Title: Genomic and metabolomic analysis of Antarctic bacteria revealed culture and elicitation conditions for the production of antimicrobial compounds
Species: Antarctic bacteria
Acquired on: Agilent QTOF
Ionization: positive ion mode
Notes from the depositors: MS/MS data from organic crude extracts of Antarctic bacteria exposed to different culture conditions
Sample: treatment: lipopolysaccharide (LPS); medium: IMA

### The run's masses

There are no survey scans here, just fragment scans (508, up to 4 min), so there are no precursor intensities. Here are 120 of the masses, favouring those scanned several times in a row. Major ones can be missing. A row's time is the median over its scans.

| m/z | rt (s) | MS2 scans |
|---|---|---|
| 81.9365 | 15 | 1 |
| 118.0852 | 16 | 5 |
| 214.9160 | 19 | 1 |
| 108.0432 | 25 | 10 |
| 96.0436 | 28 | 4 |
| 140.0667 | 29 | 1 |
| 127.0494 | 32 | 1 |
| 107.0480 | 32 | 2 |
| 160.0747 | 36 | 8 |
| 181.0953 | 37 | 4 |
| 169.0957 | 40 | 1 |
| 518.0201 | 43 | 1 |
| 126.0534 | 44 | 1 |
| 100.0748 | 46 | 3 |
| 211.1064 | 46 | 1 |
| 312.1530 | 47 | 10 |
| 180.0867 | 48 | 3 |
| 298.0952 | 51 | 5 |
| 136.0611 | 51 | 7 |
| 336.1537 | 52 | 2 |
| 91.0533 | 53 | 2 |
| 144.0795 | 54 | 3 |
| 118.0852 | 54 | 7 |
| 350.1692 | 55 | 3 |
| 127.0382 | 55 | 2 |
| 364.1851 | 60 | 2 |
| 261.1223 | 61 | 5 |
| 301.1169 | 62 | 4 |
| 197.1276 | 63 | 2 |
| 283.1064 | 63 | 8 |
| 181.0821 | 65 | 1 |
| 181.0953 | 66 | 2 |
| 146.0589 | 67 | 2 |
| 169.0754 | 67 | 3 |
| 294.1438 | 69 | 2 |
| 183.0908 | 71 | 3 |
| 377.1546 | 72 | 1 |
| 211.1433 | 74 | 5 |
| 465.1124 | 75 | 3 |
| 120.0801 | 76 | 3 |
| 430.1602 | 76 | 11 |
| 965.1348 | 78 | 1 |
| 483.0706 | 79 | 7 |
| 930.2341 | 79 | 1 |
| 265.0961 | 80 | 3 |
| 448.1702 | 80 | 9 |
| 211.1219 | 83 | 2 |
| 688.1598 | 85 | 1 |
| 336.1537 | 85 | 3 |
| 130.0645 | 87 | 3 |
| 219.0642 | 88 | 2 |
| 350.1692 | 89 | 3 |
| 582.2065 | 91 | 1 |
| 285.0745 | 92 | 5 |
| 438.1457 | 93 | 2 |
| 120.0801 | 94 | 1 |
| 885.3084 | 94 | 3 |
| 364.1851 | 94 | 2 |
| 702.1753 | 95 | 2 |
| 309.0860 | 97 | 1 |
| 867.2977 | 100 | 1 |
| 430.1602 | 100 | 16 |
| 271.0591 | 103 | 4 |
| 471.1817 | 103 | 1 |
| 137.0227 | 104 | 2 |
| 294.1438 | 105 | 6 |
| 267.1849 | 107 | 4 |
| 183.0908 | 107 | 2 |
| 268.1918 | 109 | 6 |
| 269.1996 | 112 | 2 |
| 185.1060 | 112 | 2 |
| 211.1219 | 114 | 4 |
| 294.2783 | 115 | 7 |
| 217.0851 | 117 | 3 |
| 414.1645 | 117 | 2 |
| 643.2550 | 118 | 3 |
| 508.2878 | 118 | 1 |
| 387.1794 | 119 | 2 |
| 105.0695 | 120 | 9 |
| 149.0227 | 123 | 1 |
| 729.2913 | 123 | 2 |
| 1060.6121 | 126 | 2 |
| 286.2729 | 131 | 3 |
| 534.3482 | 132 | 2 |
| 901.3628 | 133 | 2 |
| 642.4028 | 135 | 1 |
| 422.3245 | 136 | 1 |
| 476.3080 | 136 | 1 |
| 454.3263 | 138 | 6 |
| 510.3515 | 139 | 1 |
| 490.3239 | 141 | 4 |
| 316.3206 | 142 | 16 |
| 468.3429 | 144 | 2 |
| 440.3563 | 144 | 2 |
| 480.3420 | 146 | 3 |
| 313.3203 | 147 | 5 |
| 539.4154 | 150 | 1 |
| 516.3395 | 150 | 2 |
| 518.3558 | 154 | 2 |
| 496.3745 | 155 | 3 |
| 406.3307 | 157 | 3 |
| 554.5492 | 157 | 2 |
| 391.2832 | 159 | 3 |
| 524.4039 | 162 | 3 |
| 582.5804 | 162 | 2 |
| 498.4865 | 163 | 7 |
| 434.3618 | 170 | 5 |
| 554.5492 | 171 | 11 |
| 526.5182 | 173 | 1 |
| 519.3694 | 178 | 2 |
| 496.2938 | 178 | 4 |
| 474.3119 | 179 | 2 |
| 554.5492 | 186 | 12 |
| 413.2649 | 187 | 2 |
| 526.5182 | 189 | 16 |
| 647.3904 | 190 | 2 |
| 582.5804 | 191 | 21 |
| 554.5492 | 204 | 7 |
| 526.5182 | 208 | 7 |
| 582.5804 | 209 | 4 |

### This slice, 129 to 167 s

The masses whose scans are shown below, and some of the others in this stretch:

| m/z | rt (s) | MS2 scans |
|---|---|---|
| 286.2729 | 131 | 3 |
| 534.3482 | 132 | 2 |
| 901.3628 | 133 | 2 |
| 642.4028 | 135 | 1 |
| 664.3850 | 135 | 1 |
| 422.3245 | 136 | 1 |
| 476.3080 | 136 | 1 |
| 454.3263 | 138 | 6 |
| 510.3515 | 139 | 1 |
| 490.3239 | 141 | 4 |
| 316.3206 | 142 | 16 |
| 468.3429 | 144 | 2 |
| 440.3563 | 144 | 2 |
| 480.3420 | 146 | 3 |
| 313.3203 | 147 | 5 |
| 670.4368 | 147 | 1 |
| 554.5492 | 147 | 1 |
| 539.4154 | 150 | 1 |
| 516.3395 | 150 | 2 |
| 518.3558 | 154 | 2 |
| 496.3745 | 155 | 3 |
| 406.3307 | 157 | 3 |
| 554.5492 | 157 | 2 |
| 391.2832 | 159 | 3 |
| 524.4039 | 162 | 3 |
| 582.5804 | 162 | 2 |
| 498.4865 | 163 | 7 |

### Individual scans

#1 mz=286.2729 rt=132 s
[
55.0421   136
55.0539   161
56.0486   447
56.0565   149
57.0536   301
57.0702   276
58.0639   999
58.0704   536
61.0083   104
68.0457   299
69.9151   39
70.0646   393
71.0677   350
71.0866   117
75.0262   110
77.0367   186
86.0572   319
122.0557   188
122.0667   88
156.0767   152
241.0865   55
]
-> Ion formula C17H36NO2+; adduct and structure open. (p = 0.97).
Peaks: 55.0539 = C4H7+; 56.0486 = C3H6N+; 57.0702 = C4H9+; 58.0639 = C3H8N+; 70.0646 = C4H8N+; 71.0866 = C5H11+; 77.0367 = C6H5+

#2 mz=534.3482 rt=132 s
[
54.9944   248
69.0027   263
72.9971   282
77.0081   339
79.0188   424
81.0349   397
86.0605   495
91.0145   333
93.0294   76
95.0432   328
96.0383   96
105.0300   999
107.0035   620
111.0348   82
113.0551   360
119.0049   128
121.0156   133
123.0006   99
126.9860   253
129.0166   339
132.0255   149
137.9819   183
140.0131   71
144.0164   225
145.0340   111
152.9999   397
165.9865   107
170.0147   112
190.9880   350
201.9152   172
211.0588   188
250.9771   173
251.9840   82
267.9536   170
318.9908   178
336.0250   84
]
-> Low-mass fragments fit 86.0605 C4H8NO+, 81.0349 C5H5O+. Formula: undetermined. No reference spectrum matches.

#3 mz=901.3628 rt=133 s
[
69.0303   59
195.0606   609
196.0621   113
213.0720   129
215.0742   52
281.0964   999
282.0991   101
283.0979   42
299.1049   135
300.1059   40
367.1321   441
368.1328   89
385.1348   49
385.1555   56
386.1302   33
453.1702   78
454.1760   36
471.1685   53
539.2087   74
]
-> Likely CC(O)CC(=O)OC(C)CC(=O)OC(C)CC(=O)OC(C)CC(=O)OC(C)CC(=O)OC(C)CC(=O)OC(C)CC(=O)OC(C)CC(=O)OC(C)CC(=O)OC(C)CC(=O)O (C40H62O21, [M+Na]+). (p = 0.73). Likely class: Carboxylic acids and derivatives.
Ranked candidates for C40H62O21 [M+Na]+: 0.73 CC(O)CC(=O)OC(C)CC(=O)OC(C)CC(=O)OC(C)CC(=O)OC(C)CC(=O)OC(C)CC(=O)OC(C)CC(=O)OC(C)CC(=O)OC(C)CC(=O)OC(C)CC(=O)O; 0.27 not listed
Peaks: 69.0303 = C2H6NaO+; 195.0606 = C8H12NaO4+; 213.0720 = C8H14NaO5+; 215.0742 = C6H15O8+; 385.1348 = C14H25O12+

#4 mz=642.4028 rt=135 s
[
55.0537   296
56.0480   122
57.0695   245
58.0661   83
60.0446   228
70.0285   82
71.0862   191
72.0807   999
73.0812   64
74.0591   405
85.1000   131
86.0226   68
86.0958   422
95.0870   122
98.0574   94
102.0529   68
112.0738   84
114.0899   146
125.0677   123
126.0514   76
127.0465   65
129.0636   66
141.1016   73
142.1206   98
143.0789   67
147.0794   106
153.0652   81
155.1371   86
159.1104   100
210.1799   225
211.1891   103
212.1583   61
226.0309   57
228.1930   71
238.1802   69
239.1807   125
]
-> Ion formula probably C31H56N5O9+. (p = 0.82).
Peaks: 55.0537 = C4H7+; 56.0480 = C3H6N+; 57.0695 = C4H9+; 58.0661 = C3H8N+; 60.0446 = C2H6NO+; 70.0285 = C3H4NO+; 71.0862 = C5H11+; 72.0807 = C4H10N+; 74.0591 = C3H8NO+; 85.1000 = C6H13+; 86.0226 = C3H4NO2+; 86.0958 = C5H12N+; 141.1016 = C7H13N2O+; 147.0794 = C10H11O+; 153.0652 = C7H9N2O2+; 211.1891 = C11H23N4+; 226.0309 = C4H8N3O8+; 238.1802 = C14H24NO2+; 239.1807 = C18H23+

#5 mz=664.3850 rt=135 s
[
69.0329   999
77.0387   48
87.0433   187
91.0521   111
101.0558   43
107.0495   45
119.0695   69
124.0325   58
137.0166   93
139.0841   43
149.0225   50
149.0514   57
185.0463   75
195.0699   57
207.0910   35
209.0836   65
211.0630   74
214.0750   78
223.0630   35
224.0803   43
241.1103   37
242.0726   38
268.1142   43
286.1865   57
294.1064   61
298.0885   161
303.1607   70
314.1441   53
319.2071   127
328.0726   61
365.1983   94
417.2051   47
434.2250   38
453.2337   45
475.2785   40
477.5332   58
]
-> Ion formula probably C31H55N5NaO9+. This ion alone may not settle the call. (p = 0.81).
Peaks: 69.0329 = C4H5O+; 77.0387 = C6H5+; 87.0433 = C4H7O2+; 107.0495 = C7H7O+; 119.0695 = C5H11O3+; 139.0841 = C5H12N2NaO+; 149.0225 = C8H5O3+; 195.0699 = C4H11N4O5+; 417.2051 = C18H34NaO9+

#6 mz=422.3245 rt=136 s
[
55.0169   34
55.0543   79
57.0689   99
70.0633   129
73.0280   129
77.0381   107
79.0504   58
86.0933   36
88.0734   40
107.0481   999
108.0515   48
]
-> Low-mass fragments fit 73.0280 C3H5O2+, 70.0633 C4H8N+, 57.0689 C4H9+, 55.0543 C4H7+. Formula: undetermined. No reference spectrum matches.

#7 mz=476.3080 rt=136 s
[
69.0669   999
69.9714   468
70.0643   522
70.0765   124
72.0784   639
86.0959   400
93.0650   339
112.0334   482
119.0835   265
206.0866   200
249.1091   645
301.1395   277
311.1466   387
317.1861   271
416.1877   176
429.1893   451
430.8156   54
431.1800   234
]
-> Ion formula probably C24H47NO6P+. A better scan would help confirm this. Much of the strong signal is not assigned to this ion.

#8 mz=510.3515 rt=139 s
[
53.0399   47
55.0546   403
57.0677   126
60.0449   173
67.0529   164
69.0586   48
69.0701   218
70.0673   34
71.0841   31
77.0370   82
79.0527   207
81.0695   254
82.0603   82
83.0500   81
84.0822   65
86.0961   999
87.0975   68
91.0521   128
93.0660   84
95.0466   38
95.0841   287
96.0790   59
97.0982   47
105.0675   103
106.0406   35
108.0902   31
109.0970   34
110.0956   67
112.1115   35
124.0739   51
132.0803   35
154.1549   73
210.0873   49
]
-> Low-mass fragments fit 86.0961 C5H12N+, 69.0701 C5H9+, 60.0449 C2H6NO+, 55.0546 C4H7+. Possible markers: 86.0961 (leucine or isoleucine immonium). Ranked ion formulas (unconfirmed): C27H48N3O6+, score 0.17. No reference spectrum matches.

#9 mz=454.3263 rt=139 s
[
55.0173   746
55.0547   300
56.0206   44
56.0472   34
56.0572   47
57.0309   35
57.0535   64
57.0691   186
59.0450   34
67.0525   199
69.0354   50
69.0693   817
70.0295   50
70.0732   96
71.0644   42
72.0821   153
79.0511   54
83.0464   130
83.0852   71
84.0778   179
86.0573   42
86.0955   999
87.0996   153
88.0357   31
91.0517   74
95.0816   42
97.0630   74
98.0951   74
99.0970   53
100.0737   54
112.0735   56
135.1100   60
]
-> Low-mass fragments fit 98.0951 C6H12N+, 86.0955 C5H12N+, 83.0852 C6H11+, 72.0821 C4H10N+, 69.0693 C5H9+, 57.0691 C4H9+, 55.0547 C4H7+, 55.0173 C3H3O+. Possible markers: 86.0955 (leucine or isoleucine immonium). Ranked ion formulas (unconfirmed): C24H44N3O5+, score 0.16. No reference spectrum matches.

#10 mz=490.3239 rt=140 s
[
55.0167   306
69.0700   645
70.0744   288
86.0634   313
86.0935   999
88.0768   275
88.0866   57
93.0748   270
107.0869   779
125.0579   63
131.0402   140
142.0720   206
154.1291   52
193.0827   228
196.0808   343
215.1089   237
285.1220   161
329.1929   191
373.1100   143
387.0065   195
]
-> Low-mass fragments fit 88.0866 C3H10N3+, 88.0768 C4H10NO+, 69.0700 C5H9+, 55.0167 C3H3O+. Formula: undetermined. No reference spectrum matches.

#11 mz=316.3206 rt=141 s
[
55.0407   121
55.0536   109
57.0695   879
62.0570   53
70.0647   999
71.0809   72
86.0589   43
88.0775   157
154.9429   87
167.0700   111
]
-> [M+H]+ of C19H41NO2; a weak lead is 2-[2-hydroxyethyl(pentadecyl)amino]ethanol, CCCCCCCCCCCCCCCN(CCO)CCO or something close to it. (p = 0.55). Likely class: Organonitrogen compounds.
Peaks: 55.0536 = C4H7+; 57.0695 = C4H9+; 70.0647 = C4H8N+; 86.0589 = C4H8NO+

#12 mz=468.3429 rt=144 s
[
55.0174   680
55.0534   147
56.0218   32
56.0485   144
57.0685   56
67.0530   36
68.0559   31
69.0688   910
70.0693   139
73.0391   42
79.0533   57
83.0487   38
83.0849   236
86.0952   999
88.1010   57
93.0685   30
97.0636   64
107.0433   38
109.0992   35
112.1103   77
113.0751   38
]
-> Low-mass fragments fit 112.1103 C7H14N+, 86.0952 C5H12N+, 83.0849 C6H11+, 69.0688 C5H9+, 57.0685 C4H9+, 56.0485 C3H6N+, 55.0534 C4H7+, 55.0174 C3H3O+. Possible markers: 86.0952 (leucine or isoleucine immonium). Ranked ion formulas (unconfirmed): C30H46NO3+, score 0.27; C25H46N3O5+, score 0.09. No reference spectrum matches.

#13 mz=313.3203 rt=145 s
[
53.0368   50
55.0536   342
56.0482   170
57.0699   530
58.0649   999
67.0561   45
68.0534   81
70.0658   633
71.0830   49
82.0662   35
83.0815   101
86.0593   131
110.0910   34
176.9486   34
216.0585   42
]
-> Ion formula probably C19H41N2O+. (p = 0.58).
Ranked candidates for C19H40N2O [M+H]+: 0.07 N-[(dimethylamino)methyl]hexadecanamide, CCCCCCCCCCCCCCCC(=O)NCN(C)C; 0.05 N-[3-(dimethylamino)propyl]tetradecanamide, CCCCCCCCCCCCCC(=O)NCCCN(C)C; 0.88 not listed
Peaks: 53.0368 = C4H5+; 55.0536 = C4H7+; 56.0482 = C3H6N+; 57.0699 = C4H9+; 58.0649 = C3H8N+; 70.0658 = C4H8N+; 86.0593 = C4H8NO+

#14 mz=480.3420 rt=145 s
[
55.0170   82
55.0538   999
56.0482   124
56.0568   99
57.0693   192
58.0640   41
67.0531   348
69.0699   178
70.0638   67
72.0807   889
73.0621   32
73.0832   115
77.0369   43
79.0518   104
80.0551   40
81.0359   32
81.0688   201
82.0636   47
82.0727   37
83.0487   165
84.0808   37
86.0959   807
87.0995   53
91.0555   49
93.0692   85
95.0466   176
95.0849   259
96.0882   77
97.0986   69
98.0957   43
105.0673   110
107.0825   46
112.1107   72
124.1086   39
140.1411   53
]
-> Low-mass fragments fit 112.1107 C7H14N+, 86.0959 C5H12N+, 72.0807 C4H10N+, 70.0638 C4H8N+, 69.0699 C5H9+, 57.0693 C4H9+, 56.0482 C3H6N+, 55.0538 C4H7+, 55.0170 C3H3O+. Possible markers: 86.0959 (leucine or isoleucine immonium). Ranked ion formulas (unconfirmed): C26H46N3O5+, score 0.14. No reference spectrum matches.

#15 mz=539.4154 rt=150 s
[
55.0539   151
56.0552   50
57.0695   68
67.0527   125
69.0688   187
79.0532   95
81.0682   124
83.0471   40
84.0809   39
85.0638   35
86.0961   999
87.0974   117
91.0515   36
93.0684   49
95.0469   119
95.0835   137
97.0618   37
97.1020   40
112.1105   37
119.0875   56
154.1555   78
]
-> Low-mass fragments fit 86.0961 C5H12N+, 69.0688 C5H9+, 57.0695 C4H9+, 55.0539 C4H7+. Possible markers: 86.0961 (leucine or isoleucine immonium). Formula: undetermined. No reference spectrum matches.

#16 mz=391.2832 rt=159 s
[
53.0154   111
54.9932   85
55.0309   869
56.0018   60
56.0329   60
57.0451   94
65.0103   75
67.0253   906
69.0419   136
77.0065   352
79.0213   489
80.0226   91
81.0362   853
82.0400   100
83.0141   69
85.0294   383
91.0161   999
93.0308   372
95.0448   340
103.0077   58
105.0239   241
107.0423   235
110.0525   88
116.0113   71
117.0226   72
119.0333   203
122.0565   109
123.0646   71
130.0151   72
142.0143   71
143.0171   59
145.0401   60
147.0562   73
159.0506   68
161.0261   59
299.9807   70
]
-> Low-mass fragments fit 85.0294 C4H5O2+, 83.0141 C4H3O2+, 57.0451 C2H5N2+. Formula: undetermined. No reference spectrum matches.

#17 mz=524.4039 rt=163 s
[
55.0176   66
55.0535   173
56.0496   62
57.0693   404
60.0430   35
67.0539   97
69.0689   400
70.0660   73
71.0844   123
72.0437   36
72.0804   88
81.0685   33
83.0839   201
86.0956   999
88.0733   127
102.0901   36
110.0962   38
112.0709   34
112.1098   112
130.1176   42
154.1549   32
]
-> Low-mass fragments fit 86.0956 C5H12N+, 83.0839 C6H11+, 72.0804 C4H10N+, 71.0844 C5H11+, 70.0660 C4H8N+, 69.0689 C5H9+, 57.0693 C4H9+, 56.0496 C3H6N+, 55.0535 C4H7+, 55.0176 C3H3O+. Possible markers: 86.0956 (leucine or isoleucine immonium). Ranked ion formulas (unconfirmed): C27H59NO6P+, score 0.34; C29H54N3O5+, score 0.13; C34H54NO3+, score 0.10. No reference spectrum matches.

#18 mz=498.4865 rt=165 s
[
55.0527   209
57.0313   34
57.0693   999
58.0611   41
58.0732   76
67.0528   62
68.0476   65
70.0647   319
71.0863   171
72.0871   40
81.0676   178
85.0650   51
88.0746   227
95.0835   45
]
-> Ion formula C31H64NO3+; adduct and structure open. (p = 0.93).
Peaks: 55.0527 = C4H7+; 57.0693 = C4H9+; 67.0528 = C5H7+; 71.0863 = C5H11+; 85.0650 = C5H9O+

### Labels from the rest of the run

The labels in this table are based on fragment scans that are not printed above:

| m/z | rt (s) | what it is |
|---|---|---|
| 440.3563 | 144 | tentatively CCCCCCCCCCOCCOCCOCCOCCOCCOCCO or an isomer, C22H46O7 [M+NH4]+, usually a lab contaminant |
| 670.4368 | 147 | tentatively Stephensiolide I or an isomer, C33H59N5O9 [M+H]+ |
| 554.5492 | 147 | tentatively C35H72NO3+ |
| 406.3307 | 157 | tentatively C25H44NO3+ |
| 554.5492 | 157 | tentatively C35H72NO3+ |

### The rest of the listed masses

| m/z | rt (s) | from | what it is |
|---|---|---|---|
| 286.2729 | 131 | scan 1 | C17H36NO2+ |
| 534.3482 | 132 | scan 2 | unknown |
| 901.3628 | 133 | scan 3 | likely CC(O)CC(=O)OC(C)CC(=O)OC(C)CC(=O)OC(C)CC(=O)OC(C)CC(=O)OC(C)CC(=O)OC(C)CC(=O)OC(C)CC(=O)OC(C)CC(=O)OC(C)CC(=O)O, C40H62O21 [M+Na]+ |
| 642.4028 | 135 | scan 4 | tentatively C31H56N5O9+ |
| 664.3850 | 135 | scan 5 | tentatively C31H55N5NaO9+ |
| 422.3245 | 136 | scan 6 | unknown |
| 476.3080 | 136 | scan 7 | tentatively C24H47NO6P+ (the spectrum may be mixed) |
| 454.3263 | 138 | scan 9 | unknown |
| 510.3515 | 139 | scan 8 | unknown |
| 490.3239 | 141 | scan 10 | unknown |
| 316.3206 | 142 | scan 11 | tentatively 2-[2-hydroxyethyl(pentadecyl)amino]ethanol or an isomer, C19H41NO2 [M+H]+, usually a lab contaminant |
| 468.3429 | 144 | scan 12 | unknown |
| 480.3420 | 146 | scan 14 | unknown |
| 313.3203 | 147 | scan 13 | tentatively C19H41N2O+ |
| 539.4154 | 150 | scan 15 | unknown |
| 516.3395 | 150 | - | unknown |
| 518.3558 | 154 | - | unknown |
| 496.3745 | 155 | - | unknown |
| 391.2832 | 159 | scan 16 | unknown |
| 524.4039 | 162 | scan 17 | unknown |
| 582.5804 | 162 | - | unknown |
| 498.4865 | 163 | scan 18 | C31H64NO3+ |